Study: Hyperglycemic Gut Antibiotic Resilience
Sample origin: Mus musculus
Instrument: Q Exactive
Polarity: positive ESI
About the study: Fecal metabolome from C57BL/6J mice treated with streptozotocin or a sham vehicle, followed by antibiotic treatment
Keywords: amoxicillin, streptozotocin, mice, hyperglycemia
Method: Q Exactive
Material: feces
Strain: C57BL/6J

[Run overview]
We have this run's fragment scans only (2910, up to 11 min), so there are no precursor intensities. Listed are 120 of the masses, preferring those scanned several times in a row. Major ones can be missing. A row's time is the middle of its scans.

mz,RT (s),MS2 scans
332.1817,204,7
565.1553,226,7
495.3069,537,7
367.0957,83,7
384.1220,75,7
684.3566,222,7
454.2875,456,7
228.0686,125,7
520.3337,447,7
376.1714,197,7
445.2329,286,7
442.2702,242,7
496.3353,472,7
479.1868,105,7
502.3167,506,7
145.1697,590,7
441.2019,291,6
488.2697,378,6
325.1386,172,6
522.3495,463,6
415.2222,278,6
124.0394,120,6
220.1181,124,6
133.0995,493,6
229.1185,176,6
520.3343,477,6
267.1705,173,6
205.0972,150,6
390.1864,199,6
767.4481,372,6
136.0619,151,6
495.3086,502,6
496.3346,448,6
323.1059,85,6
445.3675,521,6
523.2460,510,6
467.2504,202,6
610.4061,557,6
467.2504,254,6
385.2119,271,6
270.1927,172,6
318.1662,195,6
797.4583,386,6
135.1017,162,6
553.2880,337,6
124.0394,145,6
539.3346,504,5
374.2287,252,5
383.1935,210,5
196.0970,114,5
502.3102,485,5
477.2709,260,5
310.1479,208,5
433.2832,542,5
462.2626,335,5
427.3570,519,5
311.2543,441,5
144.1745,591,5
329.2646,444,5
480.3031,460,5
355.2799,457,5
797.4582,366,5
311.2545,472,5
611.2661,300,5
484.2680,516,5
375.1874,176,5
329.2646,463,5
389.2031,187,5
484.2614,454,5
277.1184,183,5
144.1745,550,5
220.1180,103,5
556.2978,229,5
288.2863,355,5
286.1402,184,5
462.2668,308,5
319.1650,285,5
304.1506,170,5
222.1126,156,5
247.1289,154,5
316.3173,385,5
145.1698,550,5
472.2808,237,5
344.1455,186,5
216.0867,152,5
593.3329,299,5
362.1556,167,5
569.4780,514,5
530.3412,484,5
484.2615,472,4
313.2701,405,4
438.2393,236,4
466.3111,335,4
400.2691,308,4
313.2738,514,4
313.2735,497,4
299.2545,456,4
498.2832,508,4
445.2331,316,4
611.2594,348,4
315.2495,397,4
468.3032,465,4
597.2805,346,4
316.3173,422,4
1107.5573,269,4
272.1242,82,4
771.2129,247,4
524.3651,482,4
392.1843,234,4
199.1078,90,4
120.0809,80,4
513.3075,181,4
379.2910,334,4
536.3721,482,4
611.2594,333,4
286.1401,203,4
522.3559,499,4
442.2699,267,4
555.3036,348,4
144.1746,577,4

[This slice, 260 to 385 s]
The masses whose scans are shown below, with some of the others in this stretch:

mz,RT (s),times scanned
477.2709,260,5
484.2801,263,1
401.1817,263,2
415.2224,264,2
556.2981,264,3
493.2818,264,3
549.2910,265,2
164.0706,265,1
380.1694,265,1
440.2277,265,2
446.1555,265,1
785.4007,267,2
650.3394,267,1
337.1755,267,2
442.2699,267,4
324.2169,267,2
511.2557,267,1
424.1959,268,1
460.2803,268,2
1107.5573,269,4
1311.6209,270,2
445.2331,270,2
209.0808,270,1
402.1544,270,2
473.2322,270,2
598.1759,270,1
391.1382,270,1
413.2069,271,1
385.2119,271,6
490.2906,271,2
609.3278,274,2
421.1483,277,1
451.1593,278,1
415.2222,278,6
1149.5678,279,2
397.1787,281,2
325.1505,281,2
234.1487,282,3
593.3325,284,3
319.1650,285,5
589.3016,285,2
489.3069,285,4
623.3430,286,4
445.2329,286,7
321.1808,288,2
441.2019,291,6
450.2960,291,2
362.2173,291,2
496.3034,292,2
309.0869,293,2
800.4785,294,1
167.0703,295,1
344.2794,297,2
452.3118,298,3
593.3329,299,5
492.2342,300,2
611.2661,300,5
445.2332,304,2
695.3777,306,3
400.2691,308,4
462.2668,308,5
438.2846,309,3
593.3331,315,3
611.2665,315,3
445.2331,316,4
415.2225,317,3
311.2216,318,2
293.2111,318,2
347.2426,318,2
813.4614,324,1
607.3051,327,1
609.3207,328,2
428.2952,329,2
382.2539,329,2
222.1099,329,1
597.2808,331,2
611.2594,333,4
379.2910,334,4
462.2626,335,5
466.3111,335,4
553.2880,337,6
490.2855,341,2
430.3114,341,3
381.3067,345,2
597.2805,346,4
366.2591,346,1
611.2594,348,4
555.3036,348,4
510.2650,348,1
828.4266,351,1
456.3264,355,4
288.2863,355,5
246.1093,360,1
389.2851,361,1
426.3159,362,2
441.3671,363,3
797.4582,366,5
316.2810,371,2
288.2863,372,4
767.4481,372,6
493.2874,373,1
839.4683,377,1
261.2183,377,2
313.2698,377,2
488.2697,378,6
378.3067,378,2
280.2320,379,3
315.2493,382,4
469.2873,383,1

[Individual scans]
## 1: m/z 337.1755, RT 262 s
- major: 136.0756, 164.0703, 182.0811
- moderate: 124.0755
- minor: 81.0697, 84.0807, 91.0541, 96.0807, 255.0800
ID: Ion formula probably C17H25N2O5+. This ion alone may not settle the call.
Peak assignments: 81.0697: C6H9+ | 84.0807: C5H10N+ | 91.0541: C7H7+ | 96.0807: C6H10N+ | 124.0755: C7H10NO+ | 136.0756: C8H10NO+ | 164.0703: C9H10NO2+ | 182.0811: C9H12NO3+

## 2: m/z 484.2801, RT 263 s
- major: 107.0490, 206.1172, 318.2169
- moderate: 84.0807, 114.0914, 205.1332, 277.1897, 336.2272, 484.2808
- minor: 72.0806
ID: Tentatively CC(=O)NCCCCN(CCCNC(=O)CCc1ccc(O)cc1)C(=O)CCc1ccc(O)cc1 (C27H37N3O5, [M+H]+).
Possible structures for C27H37N3O5 [M+H]+ (probability): CC(=O)NCCCCN(CCCNC(=O)CCc1ccc(O)cc1)C(=O)CCc1ccc(O)cc1, p=0.64 | not listed, p=0.36
Peak assignments: 72.0806: C4H10N+ | 84.0807: C5H10N+ | 107.0490: C7H7O+ | 114.0914: C6H12NO+ | 205.1332: C12H17N2O+ | 206.1172: C12H16NO2+ | 277.1897: C16H25N2O2+ | 318.2169: C18H28N3O2+ | 336.2272: C18H30N3O3+ | 484.2808: C27H38N3O5+ precursor

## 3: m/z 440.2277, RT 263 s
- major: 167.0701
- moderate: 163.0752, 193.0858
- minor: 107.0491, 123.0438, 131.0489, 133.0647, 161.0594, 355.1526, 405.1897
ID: Tentatively 5,5'-Dimethoxysecoisolariciresinol, COc1cc(CC(CO)C(CO)Cc2cc(OC)c(O)c(OC)c2)cc(OC)c1O (C22H30O8, [M+NH4]+). Class: Dibenzylbutane lignans.
Possible structures for C22H30O8 [M+NH4]+ (probability): 5,5'-Dimethoxysecoisolariciresinol, COc1cc(CC(CO)C(CO)Cc2cc(OC)c(O)c(OC)c2)cc(OC)c1O, p=0.53 | not listed, p=0.47
Peak assignments: 107.0491: C7H7O+ | 123.0438: C7H7O2+ | 131.0489: C9H7O+ | 133.0647: C9H9O+ | 161.0594: C10H9O2+ | 163.0752: C10H11O2+ | 167.0701: C9H11O3+ | 193.0858: C11H13O3+ | 355.1526: C21H23O5+ | 405.1897: C22H29O7+

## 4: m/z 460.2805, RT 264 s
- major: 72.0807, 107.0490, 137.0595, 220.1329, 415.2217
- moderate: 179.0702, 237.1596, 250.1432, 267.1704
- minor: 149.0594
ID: Ion formula C25H38N3O5+; adduct and structure open. This ion alone may not settle the call.
Peak assignments: 72.0807: C4H10N+ | 107.0490: C7H7O+ | 137.0595: C8H9O2+ | 149.0594: C9H9O2+ | 179.0702: C10H11O3+ | 220.1329: C13H18NO2+ | 237.1596: C13H21N2O2+ | 250.1432: C14H20NO3+ | 267.1704: C14H23N2O3+ | 415.2217: C23H31N2O5+

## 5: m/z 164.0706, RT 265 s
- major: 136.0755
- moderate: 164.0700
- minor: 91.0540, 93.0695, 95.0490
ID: Ion formula C9H10NO2+; adduct and structure open.
Peak assignments: 91.0540: C7H7+ | 93.0695: C7H9+ | 95.0490: C6H7O+ | 136.0755: C8H10NO+ | 164.0700: C9H10NO2+ precursor

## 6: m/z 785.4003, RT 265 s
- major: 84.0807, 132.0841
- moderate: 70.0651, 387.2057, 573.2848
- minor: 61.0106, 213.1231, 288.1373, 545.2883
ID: C38H57N8O8S+; most likely C38H56N8O8S as [M+H]+. No structure assigned.
Possible structures for C38H56N8O8S [M+H]+ (probability): CSCCC(C(=O)NC(CCC(N)=O)C(=O)NC(C(=O)NC(Cc1c[nH]c2ccccc12)C(=O)N1CCCC1C(=O)N1CCCC1C(=O)O)C(C)C)N(C)C (in silico), p=0.10 | not listed, p=0.90
Peak assignments: 61.0106: C2H5S+ | 70.0651: C4H8N+ | 84.0807: C5H10N+ | 132.0841: C6H14NS+

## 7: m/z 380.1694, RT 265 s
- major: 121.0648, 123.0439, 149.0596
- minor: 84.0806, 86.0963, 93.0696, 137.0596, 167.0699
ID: C19H26NO7+; most likely C19H22O7 as [M+NH4]+. No structure assigned.
Peak assignments: 93.0696: C7H9+ | 121.0648: C8H9O+ | 123.0439: C7H7O2+ | 137.0596: C8H9O2+ | 149.0596: C9H9O2+ | 167.0699: C9H11O3+

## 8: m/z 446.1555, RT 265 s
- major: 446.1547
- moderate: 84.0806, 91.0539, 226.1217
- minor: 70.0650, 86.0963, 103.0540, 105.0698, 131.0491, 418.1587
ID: Losses from the precursor: CO to 418.1587. Ranked ion formulas (unconfirmed): C21H24N3O8+, score 0.87. The first would be C21H23N3O8 as [M+H]+. Under C21H24N3O8+: fragment formulas: 418.1587 C20H24N3O7+, 226.1217 C15H16NO+, 131.0491 C9H7O+, 105.0698 C8H9+, 103.0540 C8H7+, 91.0539 C7H7+, 86.0963 C5H12N+, 84.0806 C5H10N+, 70.0650 C4H8N+.

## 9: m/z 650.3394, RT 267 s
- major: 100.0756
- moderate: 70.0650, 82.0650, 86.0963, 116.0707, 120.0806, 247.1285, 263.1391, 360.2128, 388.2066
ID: C31H48N5O10+; most likely C31H47N5O10 as [M+H]+. No structure assigned.
Peak assignments: 70.0650: C4H8N+ | 82.0650: C5H8N+ | 86.0963: C5H12N+ | 100.0756: C5H10NO+ | 116.0707: C5H10NO2+ | 120.0806: C8H10N+ | 247.1285: C10H19N2O5+ | 263.1391: C14H19N2O3+ | 360.2128: C16H30N3O6+ | 388.2066: C17H30N3O7+

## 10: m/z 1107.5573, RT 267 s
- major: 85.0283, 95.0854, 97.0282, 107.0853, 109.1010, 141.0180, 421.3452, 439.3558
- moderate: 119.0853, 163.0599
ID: [M+H]+ of C53H86O24; a weak lead is CC1(C)CC2C3=CCC4C5(C)CCC(OC6OC(C(=O)O)C(O)C(O)C6OC6OC(CO)C(O)C(O)C6OC6OC(CO)C(O)C(O)C6O)C(C)(CO)C5CCC4(C)C3(C)CCC2(C)C(OC2OCC(O)C(O)C2O)C1O or something close to it. Class: Prenol lipids.
Peak assignments: 85.0283: C4H5O2+ | 95.0854: C7H11+ | 97.0282: C5H5O2+ | 107.0853: C8H11+ | 109.1010: C8H13+ | 119.0853: C9H11+ | 141.0180: C6H5O4+ | 163.0599: C6H11O5+ | 421.3452: C30H45O+ | 439.3558: C30H47O2+

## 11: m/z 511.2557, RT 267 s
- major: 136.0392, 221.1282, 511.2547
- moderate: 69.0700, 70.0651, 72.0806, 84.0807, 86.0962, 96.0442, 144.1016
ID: By mass alone: 144.1016 C7H14NO2+, 96.0442 C5H6NO+, 86.0962 C5H12N+, 84.0807 C5H10N+, 72.0806 C4H10N+, 70.0651 C4H8N+, 69.0700 C5H9+. Ranked ion formulas (unconfirmed): C27H35N4O6+, score 0.11.

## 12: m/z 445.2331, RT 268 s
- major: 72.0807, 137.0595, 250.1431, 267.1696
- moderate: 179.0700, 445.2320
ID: Tentatively JBIR-94, COc1cc(CCC(=O)NCCCCNC(=O)CCc2ccc(O)c(OC)c2)ccc1O (C24H32N2O6, [M+H]+).
Possible structures for C24H32N2O6 [M+H]+ (probability): JBIR-94, COc1cc(CCC(=O)NCCCCNC(=O)CCc2ccc(O)c(OC)c2)ccc1O, p=0.69 | not listed, p=0.31
Peak assignments: 72.0807: C4H10N+ | 137.0595: C8H9O2+ | 179.0700: C10H11O3+ | 250.1431: C14H20NO3+ | 267.1696: C14H23N2O3+ | 445.2320: C24H33N2O6+ precursor

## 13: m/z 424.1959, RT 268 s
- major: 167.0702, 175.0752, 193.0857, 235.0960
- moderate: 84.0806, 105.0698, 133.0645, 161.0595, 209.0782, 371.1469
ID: C21H30NO8+; most likely C21H26O8 as [M+NH4]+. No structure assigned.
Peak assignments: 105.0698: C8H9+ | 133.0645: C9H9O+ | 161.0595: C10H9O2+ | 167.0702: C9H11O3+ | 175.0752: C11H11O2+ | 193.0857: C11H13O3+ | 235.0960: C13H15O4+ | 371.1469: C21H23O6+

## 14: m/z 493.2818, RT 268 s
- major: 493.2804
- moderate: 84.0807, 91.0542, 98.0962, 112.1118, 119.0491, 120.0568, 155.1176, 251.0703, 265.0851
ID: C28H37N4O4+; most likely C28H36N4O4 as [M+H]+. No structure assigned.
Possible structures for C28H36N4O4 [M+H]+ (probability): O=C1C2c3cc(ccc3OC2c2ccc(O)cc2)C2CC(O)=NCCCN1CCCCNCCCN2, p=0.24 | O=C1CC2NCCCNCCCCN(CCCN1)C(=O)C=Cc1ccc(O)c(c1)Oc1ccc2cc1, p=0.20 | O=C1CC2NCCCNCCCCN(CCCN1)C(=O)C1c3c(cccc32)OC1c1ccc(O)cc1, p=0.06 | O=C1CC2NCCCCNCCCN(CCCN1)C(=O)C1c3cc2ccc3OC1c1ccc(O)cc1, p=0.03 | not listed, p=0.47
Peak assignments: 84.0807: C5H10N+ | 91.0542: C7H7+ | 98.0962: C6H12N+ | 112.1118: C7H14N+ | 119.0491: C8H7O+ | 120.0568: C8H8O+• | 155.1176: C8H15N2O+ | 251.0703: C16H11O3+ | 265.0851: C17H13O3+ | 493.2804: C28H37N4O4+ precursor

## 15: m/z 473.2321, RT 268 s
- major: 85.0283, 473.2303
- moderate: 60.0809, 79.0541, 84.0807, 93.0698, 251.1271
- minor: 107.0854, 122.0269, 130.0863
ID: Ion formula probably C22H37N2O7S+. A better scan would help confirm this.
Peak assignments: 60.0809: C3H10N+ | 79.0541: C6H7+ | 84.0807: C5H10N+ | 85.0283: C4H5O2+ | 93.0698: C7H9+ | 107.0854: C8H11+ | 122.0269: C3H8NO2S+ | 130.0863: C6H12NO2+ | 251.1271: C14H19O4+ | 473.2303: C22H37N2O7S+ precursor

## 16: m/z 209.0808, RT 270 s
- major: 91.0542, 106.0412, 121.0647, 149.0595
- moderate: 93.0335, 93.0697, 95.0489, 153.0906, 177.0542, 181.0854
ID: Ion formula C11H13O4+; adduct and structure open.
Peak assignments: 91.0542: C7H7+ | 93.0335: C6H5O+ | 93.0697: C7H9+ | 95.0489: C6H7O+ | 106.0412: C7H6O+• | 121.0647: C8H9O+ | 149.0595: C9H9O2+ | 153.0906: C9H13O2+ | 177.0542: C10H9O3+ | 181.0854: C10H13O3+

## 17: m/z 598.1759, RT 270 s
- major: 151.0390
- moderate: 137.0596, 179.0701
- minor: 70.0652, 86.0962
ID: Ion formula probably C26H32NO15+.
Peak assignments: 137.0596: C8H9O2+ | 151.0390: C8H7O3+ | 179.0701: C10H11O3+

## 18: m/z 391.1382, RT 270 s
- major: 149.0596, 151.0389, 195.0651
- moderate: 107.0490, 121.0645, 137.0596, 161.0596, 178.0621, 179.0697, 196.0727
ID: C20H23O8+; most likely C20H22O8 as [M+H]+. No structure assigned.
Peak assignments: 107.0490: C7H7O+ | 121.0645: C8H9O+ | 137.0596: C8H9O2+ | 149.0596: C9H9O2+ | 151.0389: C8H7O3+ | 161.0596: C10H9O2+ | 178.0621: C10H10O3+• | 179.0697: C10H11O3+ | 195.0651: C10H11O4+ | 196.0727: C10H12O4+•

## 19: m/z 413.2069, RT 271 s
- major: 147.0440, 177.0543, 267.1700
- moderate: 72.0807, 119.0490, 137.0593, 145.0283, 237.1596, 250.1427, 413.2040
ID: C23H29N2O5+; most likely C23H28N2O5 as [M+H]+. No structure assigned. Class: Cinnamic acids and derivatives.
Possible structures for C23H28N2O5 [M+H]+ (probability): COc1cc(C=CC(=O)NCCCCNC(=O)CCc2ccc(O)cc2)ccc1O (in silico), p=0.16 | not listed, p=0.84
Peak assignments: 72.0807: C4H10N+ | 119.0490: C8H7O+ | 137.0593: C8H9O2+ | 145.0283: C9H5O2+ | 147.0440: C9H7O2+ | 177.0543: C10H9O3+ | 237.1596: C13H21N2O2+ | 250.1427: C14H20NO3+ | 267.1700: C14H23N2O3+ | 413.2040: C23H29N2O5+ precursor

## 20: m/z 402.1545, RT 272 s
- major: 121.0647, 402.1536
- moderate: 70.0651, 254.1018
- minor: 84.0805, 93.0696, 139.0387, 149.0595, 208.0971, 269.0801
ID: Ion formula probably C21H24NO7+.
Peak assignments: 70.0651: C4H8N+ | 84.0805: C5H10N+ | 93.0696: C7H9+ | 121.0647: C8H9O+ | 139.0387: C7H7O3+ | 149.0595: C9H9O2+ | 208.0971: C11H14NO3+ | 254.1018: C12H16NO5+ | 269.0801: C16H13O4+ | 402.1536: C21H24NO7+ precursor

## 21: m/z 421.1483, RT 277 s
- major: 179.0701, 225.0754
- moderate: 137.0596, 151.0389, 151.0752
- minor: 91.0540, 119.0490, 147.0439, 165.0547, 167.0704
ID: Ion formula C21H25O9+; adduct and structure open.
Peak assignments: 91.0540: C7H7+ | 119.0490: C8H7O+ | 137.0596: C8H9O2+ | 147.0439: C9H7O2+ | 151.0389: C8H7O3+ | 151.0752: C9H11O2+ | 165.0547: C9H9O3+ | 167.0704: C9H11O3+ | 179.0701: C10H11O3+ | 225.0754: C11H13O5+

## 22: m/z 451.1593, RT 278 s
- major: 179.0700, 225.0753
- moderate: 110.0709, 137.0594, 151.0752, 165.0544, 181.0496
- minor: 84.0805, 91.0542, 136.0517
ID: Ion formula C22H27O10+; adduct and structure open.
Peak assignments: 91.0542: C7H7+ | 137.0594: C8H9O2+ | 151.0752: C9H11O2+ | 165.0544: C9H9O3+ | 179.0700: C10H11O3+ | 181.0496: C9H9O4+ | 225.0753: C11H13O5+

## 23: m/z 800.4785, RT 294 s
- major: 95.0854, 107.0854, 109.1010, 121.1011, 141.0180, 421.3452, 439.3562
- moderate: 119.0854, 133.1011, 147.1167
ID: C41H70NO14+; most likely C41H66O14 as [M+NH4]+. No structure assigned.
Peak assignments: 95.0854: C7H11+ | 107.0854: C8H11+ | 109.1010: C8H13+ | 119.0854: C9H11+ | 121.1011: C9H13+ | 133.1011: C10H13+ | 141.0180: C6H5O4+ | 147.1167: C11H15+ | 421.3452: C30H45O+ | 439.3562: C30H47O2+

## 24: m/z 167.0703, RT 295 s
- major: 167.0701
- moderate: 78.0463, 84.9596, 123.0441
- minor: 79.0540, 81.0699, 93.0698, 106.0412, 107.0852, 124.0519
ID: Ion formula C9H11O3+; adduct and structure open.
Peak assignments: 78.0463: C6H6+• | 79.0540: C6H7+ | 81.0699: C6H9+ | 93.0698: C7H9+ | 106.0412: C7H6O+• | 123.0441: C7H7O2+ | 124.0519: C7H8O2+• | 167.0701: C9H11O3+ precursor

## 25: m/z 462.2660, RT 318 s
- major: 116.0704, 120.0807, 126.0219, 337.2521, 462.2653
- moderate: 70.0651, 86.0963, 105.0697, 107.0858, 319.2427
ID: Precursor ion composition C26H40NO4S+; no structure assigned.
Peak assignments: 70.0651: C4H8N+ | 86.0963: C5H12N+ | 105.0697: C8H9+ | 107.0858: C8H11+ | 116.0704: C5H10NO2+ | 120.0807: C8H10N+ | 126.0219: C2H8NO3S+ | 319.2427: C24H31+ | 337.2521: C24H33O+ | 462.2653: C26H40NO4S+ precursor

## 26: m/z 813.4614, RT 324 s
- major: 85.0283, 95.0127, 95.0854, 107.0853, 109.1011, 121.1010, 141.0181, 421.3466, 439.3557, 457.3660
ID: [M+H]+ of C42H68O15; a weak lead is Kudzusaponin SA1, CC1(C)CC2C3=CCC4C5(C)CCC(OC6OC(C(=O)O)C(O)C(O)C6OC6OC(CO)C(O)C(O)C6O)C(C)(CO)C5CCC4(C)C3(C)CCC2(C)C(O)C1O or something close to it.
Possible structures for C42H68O15 [M+H]+ (probability): Kudzusaponin SA1, CC1(C)CC2C3=CCC4C5(C)CCC(OC6OC(C(=O)O)C(O)C(O)C6OC6OC(CO)C(O)C(O)C6O)C(C)(CO)C5CCC4(C)C3(C)CCC2(C)C(O)C1O, p=0.09 | CC1(CO)CCC2(CO)C(O)CC3(C)C(=CCC4C5(C)CCC(OC6OC(C(=O)O)C(O)C(OC7OC(CO)C(O)C(O)C7O)C6O)C(C)(C)C5CCC43C)C2C1, p=0.05 | not listed, p=0.86
Peak assignments: 85.0283: C4H5O2+ | 95.0127: C5H3O2+ | 95.0854: C7H11+ | 107.0853: C8H11+ | 109.1011: C8H13+ | 121.1010: C9H13+ | 141.0181: C6H5O4+ | 421.3466: C30H45O+ | 439.3557: C30H47O2+ | 457.3660: C30H49O3+

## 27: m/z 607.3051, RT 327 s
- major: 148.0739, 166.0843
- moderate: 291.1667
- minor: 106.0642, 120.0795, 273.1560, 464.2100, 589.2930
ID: Formula only (level 4): C30H36F2N10O2, [M+H]+.
Peak assignments: 106.0642: C7H8N+ | 273.1560: C12H17N8+ | 464.2100: C23H24F2N9+ | 589.2930: C30H35F2N10O+

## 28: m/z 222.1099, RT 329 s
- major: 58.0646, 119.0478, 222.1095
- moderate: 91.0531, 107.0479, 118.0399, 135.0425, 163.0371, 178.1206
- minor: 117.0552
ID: Losses from the precursor: CO2 to 178.1206, C3H9N to 163.0371. By mass alone: 117.0552 C5H9O3+, 58.0646 C3H8N+.

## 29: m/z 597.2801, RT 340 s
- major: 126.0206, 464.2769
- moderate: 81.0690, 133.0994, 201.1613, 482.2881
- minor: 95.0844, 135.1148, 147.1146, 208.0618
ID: By mass alone: 81.0690 C6H9+.

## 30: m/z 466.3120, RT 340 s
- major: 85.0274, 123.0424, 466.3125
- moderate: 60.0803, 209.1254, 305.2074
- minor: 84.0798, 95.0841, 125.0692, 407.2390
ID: Ion formula probably C24H45NNaO6+. This ion alone may not settle the call.
Peak assignments: 60.0803: C3H10N+ | 84.0798: C5H10N+ | 85.0274: C4H5O2+ | 123.0424: C5H8NaO2+ | 305.2074: C17H30NaO3+ | 407.2390: C21H36NaO6+ | 466.3125: C24H45NNaO6+ precursor

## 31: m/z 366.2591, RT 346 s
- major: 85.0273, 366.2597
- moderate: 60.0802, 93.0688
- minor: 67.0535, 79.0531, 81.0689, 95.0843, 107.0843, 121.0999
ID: By mass alone: 67.0535 C5H7+, 60.0802 C3H10N+. Ranked ion formulas (unconfirmed): C16H36N3O6+, score 0.12.

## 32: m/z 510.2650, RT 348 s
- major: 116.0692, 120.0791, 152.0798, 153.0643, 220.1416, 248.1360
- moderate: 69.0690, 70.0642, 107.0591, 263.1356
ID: By mass alone: 69.0690 C5H9+.

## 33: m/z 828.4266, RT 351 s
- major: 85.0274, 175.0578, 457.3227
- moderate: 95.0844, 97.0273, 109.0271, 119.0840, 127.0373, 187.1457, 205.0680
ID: Not annotated.

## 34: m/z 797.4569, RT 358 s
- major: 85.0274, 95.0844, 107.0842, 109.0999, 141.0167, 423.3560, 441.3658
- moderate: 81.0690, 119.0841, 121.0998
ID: Unassigned.

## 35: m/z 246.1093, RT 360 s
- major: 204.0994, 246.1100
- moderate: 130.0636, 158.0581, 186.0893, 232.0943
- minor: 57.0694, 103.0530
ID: Ion formula probably C12H17NNaO3+.
Peak assignments: 57.0694: C4H9+ | 158.0581: C8H9NNaO+ | 186.0893: C10H13NNaO+ | 204.0994: C10H15NNaO2+ | 232.0943: C11H15NNaO3+ | 246.1100: C12H17NNaO3+ precursor

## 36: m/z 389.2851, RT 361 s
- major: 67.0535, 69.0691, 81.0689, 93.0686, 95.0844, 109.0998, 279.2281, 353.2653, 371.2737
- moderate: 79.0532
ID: Losses from the precursor: H2O to 371.2737. By mass alone: 69.0691 C5H9+, 67.0535 C5H7+.

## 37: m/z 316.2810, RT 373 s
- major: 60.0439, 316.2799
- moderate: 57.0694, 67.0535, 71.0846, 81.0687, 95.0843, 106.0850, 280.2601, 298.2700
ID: Losses from the precursor: H2O to 298.2700, 2 H2O to 280.2601. By mass alone: 67.0535 C5H7+, 60.0439 C2H6NO+, 57.0694 C4H9+.

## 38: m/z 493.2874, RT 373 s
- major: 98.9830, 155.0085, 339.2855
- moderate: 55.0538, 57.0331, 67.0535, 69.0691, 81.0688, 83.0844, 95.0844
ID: By mass alone: 69.0691 C5H9+, 67.0535 C5H7+, 57.0331 C3H5O+, 55.0538 C4H7+.

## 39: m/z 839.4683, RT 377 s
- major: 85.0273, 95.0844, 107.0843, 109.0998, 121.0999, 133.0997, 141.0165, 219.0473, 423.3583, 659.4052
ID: Losses from the precursor: C6H12O6 to 659.4052.

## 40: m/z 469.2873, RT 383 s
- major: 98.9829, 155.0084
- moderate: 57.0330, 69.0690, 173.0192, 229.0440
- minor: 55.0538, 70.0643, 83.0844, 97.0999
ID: By mass alone: 70.0643 C4H8N+, 57.0330 C3H5O+, 55.0538 C4H7+.

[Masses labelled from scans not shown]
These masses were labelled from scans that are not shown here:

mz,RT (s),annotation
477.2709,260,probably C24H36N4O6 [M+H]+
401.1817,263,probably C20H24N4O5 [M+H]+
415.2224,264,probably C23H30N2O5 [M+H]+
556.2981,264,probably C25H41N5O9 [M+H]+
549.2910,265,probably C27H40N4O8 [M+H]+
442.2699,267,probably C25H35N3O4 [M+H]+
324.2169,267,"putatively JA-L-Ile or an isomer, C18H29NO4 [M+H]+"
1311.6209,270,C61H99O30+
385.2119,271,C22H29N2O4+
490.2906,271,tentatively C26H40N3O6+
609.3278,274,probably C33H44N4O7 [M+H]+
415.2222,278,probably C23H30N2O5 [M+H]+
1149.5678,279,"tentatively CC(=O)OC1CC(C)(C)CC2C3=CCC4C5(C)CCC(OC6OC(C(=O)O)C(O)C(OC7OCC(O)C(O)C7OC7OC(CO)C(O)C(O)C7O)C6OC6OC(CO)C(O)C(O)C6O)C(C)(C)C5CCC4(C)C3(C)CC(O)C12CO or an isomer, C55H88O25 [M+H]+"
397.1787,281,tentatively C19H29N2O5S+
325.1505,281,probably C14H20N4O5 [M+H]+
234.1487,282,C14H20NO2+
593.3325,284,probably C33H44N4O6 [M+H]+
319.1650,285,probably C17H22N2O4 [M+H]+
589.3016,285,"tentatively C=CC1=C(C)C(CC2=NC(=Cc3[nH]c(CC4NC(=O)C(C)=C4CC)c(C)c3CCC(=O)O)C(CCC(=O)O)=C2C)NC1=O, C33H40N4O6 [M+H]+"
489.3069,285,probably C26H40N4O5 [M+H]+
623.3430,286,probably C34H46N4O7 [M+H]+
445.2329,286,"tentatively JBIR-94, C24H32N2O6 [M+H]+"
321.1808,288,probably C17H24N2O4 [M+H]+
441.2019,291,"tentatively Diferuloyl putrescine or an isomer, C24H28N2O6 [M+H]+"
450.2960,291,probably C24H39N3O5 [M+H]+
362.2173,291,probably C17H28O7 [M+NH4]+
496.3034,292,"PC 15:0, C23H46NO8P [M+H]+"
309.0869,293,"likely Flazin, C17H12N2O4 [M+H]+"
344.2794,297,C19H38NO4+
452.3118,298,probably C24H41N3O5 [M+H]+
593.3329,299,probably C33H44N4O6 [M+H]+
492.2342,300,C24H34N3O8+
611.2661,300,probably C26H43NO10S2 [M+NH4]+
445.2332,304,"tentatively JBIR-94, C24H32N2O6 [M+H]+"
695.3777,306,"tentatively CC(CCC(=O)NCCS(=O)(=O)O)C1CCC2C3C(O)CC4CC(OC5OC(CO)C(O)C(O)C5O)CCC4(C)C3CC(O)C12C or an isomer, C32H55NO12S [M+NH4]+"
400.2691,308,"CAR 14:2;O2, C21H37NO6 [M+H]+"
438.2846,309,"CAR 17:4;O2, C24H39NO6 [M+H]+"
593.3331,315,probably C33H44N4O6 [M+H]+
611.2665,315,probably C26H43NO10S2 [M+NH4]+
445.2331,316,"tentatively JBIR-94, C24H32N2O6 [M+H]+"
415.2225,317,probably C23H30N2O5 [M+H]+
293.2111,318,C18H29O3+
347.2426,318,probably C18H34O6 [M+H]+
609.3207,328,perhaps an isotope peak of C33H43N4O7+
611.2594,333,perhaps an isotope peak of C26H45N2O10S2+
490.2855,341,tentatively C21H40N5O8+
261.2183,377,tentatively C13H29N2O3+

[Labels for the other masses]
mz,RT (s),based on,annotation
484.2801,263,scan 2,"tentatively CC(=O)NCCCCN(CCCNC(=O)CCc1ccc(O)cc1)C(=O)CCc1ccc(O)cc1, C27H37N3O5 [M+H]+"
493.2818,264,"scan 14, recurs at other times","probably C28H36N4O4 [M+H]+ (perhaps background, or a peak's tail)"
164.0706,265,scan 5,C9H10NO2+
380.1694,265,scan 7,probably C19H22O7 [M+NH4]+
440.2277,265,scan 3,"tentatively 5,5'-Dimethoxysecoisolariciresinol, C22H30O8 [M+NH4]+"
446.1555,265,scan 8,unlabelled
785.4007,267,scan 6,probably C38H56N8O8S [M+H]+
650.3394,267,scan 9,probably C31H47N5O10 [M+H]+
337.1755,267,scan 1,tentatively C17H25N2O5+
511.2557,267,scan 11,unlabelled
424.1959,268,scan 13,probably C21H26O8 [M+NH4]+
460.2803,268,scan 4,probably C25H38N3O5+
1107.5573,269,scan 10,"tentatively CC1(C)CC2C3=CCC4C5(C)CCC(OC6OC(C(=O)O)C(O)C(O)C6OC6OC(CO)C(O)C(O)C6OC6OC(CO)C(O)C(O)C6O)C(C)(CO)C5CCC4(C)C3(C)CCC2(C)C(OC2OCC(O)C(O)C2O)C1O or an isomer, C53H86O24 [M+H]+"
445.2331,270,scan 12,"tentatively JBIR-94, C24H32N2O6 [M+H]+"
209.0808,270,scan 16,C11H13O4+
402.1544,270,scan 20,tentatively C21H24NO7+
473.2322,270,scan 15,tentatively C22H37N2O7S+
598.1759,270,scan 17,tentatively C26H32NO15+
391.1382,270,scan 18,probably C20H22O8 [M+H]+
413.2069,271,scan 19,probably C23H28N2O5 [M+H]+
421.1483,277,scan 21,C21H25O9+
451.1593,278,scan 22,C22H27O10+
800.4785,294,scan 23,probably C41H66O14 [M+NH4]+
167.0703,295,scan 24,C9H11O3+
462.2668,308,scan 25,C26H40NO4S+
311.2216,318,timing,probably [M+H-2H2O]+ of the molecule that gives 347.2426 (C18H34O6)
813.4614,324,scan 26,"tentatively Kudzusaponin SA1 or an isomer, C42H68O15 [M+H]+"
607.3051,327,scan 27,probably C30H36F2N10O2 [M+H]+
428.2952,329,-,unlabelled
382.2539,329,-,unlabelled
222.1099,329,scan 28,unlabelled
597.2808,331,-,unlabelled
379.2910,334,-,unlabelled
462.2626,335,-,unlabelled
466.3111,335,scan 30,tentatively C24H45NNaO6+
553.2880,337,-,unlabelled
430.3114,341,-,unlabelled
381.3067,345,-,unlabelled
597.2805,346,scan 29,unlabelled
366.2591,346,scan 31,unlabelled
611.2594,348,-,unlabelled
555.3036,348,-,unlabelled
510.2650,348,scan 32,unlabelled
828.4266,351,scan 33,unlabelled
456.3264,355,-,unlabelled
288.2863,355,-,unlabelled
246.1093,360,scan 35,tentatively C12H17NNaO3+
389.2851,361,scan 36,unlabelled
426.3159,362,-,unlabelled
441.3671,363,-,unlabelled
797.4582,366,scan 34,unlabelled
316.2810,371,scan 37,unlabelled
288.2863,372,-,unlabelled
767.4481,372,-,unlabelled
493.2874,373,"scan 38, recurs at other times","unlabelled (perhaps background, or a peak's tail)"
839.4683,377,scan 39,unlabelled
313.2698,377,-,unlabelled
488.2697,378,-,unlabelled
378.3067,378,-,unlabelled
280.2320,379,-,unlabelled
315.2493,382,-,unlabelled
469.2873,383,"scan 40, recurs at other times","unlabelled (perhaps background, or a peak's tail)"

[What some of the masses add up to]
- At 318 s, 2 masses probably come from one molecule, C18H34O6: 347.2426 [M+H]+ and 311.2216 [M+H-2H2O]+.